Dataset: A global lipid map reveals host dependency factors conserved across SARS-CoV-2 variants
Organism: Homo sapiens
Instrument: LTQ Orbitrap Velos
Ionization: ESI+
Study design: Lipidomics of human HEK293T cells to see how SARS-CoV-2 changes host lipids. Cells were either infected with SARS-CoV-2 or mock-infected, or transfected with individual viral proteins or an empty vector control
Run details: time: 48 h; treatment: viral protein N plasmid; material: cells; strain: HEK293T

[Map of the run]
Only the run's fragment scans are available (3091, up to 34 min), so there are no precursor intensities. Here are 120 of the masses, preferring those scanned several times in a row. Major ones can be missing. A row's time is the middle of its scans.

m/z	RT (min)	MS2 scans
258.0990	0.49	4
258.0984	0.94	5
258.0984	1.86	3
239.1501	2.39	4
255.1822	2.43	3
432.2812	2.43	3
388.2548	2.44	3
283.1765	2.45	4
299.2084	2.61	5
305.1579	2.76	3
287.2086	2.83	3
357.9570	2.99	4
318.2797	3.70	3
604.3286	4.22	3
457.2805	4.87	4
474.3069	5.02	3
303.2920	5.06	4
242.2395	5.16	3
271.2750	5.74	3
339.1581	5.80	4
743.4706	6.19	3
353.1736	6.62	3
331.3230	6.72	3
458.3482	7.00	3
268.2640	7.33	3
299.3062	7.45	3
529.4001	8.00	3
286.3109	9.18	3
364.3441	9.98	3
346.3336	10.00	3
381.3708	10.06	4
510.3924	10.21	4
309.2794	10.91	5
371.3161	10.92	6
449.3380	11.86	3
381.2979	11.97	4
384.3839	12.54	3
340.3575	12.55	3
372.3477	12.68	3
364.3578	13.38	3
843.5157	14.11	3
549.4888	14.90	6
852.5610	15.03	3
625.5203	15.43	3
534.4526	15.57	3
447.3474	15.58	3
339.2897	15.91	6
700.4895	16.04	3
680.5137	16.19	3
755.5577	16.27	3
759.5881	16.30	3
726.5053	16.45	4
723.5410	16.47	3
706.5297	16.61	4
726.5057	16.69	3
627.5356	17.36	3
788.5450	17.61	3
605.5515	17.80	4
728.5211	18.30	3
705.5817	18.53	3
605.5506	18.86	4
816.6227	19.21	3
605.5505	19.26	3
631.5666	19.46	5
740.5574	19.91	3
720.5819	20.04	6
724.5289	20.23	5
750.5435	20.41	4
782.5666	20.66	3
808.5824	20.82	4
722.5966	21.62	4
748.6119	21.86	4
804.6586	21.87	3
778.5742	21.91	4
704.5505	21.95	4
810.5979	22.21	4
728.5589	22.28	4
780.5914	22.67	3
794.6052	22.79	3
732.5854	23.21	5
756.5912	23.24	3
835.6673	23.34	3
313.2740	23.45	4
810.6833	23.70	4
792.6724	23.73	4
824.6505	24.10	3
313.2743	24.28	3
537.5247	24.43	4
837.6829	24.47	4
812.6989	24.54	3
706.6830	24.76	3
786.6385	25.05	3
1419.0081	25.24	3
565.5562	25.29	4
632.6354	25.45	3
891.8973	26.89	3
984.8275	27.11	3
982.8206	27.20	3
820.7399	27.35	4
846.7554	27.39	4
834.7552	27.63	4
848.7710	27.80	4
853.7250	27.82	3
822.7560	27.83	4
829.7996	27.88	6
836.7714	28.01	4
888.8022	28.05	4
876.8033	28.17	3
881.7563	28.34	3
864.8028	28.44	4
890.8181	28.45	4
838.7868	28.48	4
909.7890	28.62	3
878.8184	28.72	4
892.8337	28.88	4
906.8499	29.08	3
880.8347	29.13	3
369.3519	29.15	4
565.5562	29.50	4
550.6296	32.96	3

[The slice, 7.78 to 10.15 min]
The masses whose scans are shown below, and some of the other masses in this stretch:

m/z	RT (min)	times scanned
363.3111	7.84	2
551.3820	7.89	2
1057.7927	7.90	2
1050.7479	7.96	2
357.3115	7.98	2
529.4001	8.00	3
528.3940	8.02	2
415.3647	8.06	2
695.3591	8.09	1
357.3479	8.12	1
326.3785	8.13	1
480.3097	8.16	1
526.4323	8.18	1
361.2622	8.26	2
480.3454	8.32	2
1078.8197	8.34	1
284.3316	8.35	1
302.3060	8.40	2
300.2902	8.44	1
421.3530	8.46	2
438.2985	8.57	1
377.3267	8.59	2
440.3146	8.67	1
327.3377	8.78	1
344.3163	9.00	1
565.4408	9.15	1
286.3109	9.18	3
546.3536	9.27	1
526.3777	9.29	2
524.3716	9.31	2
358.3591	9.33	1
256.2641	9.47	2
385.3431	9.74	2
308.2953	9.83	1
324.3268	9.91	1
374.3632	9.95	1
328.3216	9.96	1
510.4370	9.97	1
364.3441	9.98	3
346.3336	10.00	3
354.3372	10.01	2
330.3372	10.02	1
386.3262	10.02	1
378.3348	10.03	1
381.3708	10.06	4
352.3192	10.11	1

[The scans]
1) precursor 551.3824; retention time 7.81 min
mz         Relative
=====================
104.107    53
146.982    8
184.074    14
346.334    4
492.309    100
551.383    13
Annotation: Ion formula C32H52N2NaO4+; adduct and structure open. This ion alone may not settle the call. Confidence 0.93.

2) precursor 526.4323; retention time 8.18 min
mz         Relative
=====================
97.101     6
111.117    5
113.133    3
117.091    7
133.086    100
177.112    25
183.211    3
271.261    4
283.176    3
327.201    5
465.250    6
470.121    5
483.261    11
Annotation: Ion C27H60NO8+, likely [M+NH4]+ of C27H56O8; structure open. Confidence 0.93.
Chance of each structure for C27H56O8 [M+NH4]+:
  CCCCCCCCCCCCCOCCOCCOCCOCCOCCOCCOCCO: 0.17
  CCCCCCCCCCCC(C)OCCOCCOCCOCCOCCOCCOCCO (in silico): 0.09
  other: 0.74

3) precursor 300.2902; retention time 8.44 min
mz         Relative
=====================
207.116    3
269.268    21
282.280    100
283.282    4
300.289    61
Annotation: Ion C18H38NO2+, likely [M+H]+ of C18H37NO2; structure open. Confidence 0.97.

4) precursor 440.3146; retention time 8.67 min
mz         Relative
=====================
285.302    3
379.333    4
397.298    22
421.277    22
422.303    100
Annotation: Tentative formulas, best first: C21H47NO6P+, score 0.72. Top candidate: [M+H]+ of C21H46NO6P. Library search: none.

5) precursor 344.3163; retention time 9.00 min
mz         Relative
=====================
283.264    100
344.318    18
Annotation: Ion formula C20H42NO3+; adduct and structure open. Confidence 1.00.

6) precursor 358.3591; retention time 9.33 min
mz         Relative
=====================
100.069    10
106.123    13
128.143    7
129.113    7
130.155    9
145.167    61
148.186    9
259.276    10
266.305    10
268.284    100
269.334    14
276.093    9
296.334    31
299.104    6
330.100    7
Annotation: Small ions: 129.113 C5H13N4+, 128.143 C8H18N+. No formula scored well. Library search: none.

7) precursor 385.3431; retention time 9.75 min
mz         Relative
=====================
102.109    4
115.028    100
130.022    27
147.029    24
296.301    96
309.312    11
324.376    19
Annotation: Ion formula C22H45N2O3+; adduct and structure open. A better scan would help confirm this.

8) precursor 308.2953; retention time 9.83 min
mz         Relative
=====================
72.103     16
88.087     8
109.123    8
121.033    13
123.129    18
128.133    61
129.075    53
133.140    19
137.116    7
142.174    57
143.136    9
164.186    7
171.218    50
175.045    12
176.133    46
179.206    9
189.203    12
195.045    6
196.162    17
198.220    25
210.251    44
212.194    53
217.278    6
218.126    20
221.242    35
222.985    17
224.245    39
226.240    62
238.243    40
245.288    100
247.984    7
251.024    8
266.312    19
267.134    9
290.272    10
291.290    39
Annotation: Best ion formula, uncertain: C20H38NO+. Some main peaks are unassigned, so the spectrum may be mixed.

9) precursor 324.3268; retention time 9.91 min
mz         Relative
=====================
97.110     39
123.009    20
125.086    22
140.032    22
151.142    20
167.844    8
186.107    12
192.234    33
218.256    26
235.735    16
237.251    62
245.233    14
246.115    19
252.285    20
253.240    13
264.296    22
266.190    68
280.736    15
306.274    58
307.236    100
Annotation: Best ion formula, uncertain: C21H42NO+. A better scan would help confirm this. Some main peaks are unassigned, so the spectrum may be mixed.

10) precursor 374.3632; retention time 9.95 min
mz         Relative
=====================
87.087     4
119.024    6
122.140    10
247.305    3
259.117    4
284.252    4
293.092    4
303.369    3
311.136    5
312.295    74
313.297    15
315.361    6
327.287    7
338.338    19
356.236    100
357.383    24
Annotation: Best ion formula, uncertain: C22H48NO3+. Some main peaks are unassigned, so the spectrum may be mixed.

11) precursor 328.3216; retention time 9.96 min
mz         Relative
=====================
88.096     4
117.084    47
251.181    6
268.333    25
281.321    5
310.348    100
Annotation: Best ion formula, uncertain: C20H42NO2+. Some main peaks are unassigned, so the spectrum may be mixed.

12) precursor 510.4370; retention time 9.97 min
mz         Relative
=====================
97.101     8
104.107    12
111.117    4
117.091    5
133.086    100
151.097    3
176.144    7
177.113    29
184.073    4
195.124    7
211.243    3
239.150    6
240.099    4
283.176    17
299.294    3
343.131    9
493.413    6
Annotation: Tentatively CCCCCCCCCCCCCCCOCCOCCOCCOCCOCCOCCO or a related isomer (C27H56O7, [M+NH4]+). Confidence 0.53. Class: Organooxygen compounds.
Chance of each structure for C27H56O7 [M+NH4]+:
  CCCCCCCCCCCCCCCOCCOCCOCCOCCOCCOCCO: 0.27
  other: 0.73

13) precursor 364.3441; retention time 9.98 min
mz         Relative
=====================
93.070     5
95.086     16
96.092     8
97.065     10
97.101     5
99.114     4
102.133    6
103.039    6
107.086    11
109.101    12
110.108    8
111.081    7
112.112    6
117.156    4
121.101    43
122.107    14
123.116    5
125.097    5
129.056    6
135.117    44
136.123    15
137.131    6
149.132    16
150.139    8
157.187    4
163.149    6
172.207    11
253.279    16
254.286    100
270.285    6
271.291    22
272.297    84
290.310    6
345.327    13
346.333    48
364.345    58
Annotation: Mass differences fit H2O to 346.333. Small ions: 149.132 C11H17+, 135.117 C10H15+, 121.101 C9H13+, 109.101 C8H13+, 95.086 C7H11+. No formula scored well. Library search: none.

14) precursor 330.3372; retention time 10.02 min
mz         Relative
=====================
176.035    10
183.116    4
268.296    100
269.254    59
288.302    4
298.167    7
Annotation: Best ion formula, uncertain: C20H44NO2+. Some main peaks are unassigned, so the spectrum may be mixed.

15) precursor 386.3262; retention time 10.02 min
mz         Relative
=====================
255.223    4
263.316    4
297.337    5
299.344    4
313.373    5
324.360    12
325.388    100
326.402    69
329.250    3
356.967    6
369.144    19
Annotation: Best ion formula, uncertain: C22H44NO4+. A better scan would help confirm this. Some main peaks are unassigned, so the spectrum may be mixed.

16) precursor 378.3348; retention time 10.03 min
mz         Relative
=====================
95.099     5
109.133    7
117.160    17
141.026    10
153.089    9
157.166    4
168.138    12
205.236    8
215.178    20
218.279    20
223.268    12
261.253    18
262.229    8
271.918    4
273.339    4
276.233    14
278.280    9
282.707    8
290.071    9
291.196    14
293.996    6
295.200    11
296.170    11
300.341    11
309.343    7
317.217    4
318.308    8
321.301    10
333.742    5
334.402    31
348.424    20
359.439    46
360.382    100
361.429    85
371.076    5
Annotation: Best ion formula, uncertain: C22H45NNaO2+. This ion alone may not settle the call. Some main peaks are unassigned, so the spectrum may be mixed.

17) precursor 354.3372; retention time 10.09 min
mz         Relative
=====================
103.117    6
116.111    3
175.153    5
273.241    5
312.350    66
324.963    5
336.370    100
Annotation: Best ion formula, uncertain: C22H44NO2+. A better scan would help confirm this. Some main peaks are unassigned, so the spectrum may be mixed.

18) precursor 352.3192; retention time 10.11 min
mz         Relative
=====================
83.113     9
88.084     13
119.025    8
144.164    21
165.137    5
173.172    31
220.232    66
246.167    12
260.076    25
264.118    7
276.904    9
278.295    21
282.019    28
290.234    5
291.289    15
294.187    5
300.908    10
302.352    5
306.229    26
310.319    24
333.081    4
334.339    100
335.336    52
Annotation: Ion formula C20H43NNaO2+; adduct and structure open. This ion alone may not settle the call. Some main peaks are unassigned, so the spectrum may be mixed.

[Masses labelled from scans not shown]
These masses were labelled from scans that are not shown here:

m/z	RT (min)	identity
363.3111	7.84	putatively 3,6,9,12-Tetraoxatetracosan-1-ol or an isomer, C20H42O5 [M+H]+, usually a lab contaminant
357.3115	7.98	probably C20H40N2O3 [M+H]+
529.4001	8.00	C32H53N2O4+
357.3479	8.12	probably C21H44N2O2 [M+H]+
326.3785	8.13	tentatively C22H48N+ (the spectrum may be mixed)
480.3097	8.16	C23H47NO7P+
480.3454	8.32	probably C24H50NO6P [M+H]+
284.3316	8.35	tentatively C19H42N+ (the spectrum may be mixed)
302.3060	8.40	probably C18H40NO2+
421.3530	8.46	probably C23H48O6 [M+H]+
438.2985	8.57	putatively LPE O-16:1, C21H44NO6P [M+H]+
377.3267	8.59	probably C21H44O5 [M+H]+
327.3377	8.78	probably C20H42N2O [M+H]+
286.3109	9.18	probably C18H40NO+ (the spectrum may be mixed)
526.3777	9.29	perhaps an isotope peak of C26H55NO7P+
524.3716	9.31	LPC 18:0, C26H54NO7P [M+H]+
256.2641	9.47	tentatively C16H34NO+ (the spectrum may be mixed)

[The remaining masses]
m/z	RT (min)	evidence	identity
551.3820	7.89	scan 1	probably C32H52N2NaO4+
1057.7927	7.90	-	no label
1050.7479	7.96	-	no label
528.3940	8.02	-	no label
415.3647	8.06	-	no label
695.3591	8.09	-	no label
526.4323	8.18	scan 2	probably C27H56O8 [M+NH4]+
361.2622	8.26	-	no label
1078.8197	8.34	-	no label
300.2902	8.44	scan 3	probably C18H37NO2 [M+H]+
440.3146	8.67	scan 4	no label
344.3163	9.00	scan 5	C20H42NO3+
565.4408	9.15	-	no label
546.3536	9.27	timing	probably [M+Na]+ of the molecule that gives 524.3716 (LPC 18:0)
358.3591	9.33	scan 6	no label
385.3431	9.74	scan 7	probably C22H45N2O3+
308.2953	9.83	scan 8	tentatively C20H38NO+ (the spectrum may be mixed)
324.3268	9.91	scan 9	tentatively C21H42NO+ (the spectrum may be mixed)
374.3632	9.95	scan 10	tentatively C22H48NO3+ (the spectrum may be mixed)
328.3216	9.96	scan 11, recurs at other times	tentatively C20H42NO2+ (the spectrum may be mixed) (perhaps background, or a peak's tail)
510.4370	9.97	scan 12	tentatively CCCCCCCCCCCCCCCOCCOCCOCCOCCOCCOCCO or an isomer, C27H56O7 [M+NH4]+, usually a lab contaminant
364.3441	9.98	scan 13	no label
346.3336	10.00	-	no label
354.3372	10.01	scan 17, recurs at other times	tentatively C22H44NO2+ (the spectrum may be mixed) (perhaps background, or a peak's tail)
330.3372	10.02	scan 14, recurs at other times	tentatively C20H44NO2+ (the spectrum may be mixed) (perhaps background, or a peak's tail)
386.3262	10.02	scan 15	tentatively C22H44NO4+ (the spectrum may be mixed)
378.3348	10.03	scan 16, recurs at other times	tentatively C22H45NNaO2+ (the spectrum may be mixed) (perhaps background, or a peak's tail)
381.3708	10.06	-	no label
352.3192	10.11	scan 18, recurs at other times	probably C20H43NNaO2+ (the spectrum may be mixed) (perhaps background, or a peak's tail)

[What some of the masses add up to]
- At 9.31 min, 2 masses probably come from one molecule, LPC 18:0 (C26H54NO7P): 524.3716 [M+H]+ and 546.3536 [M+Na]+.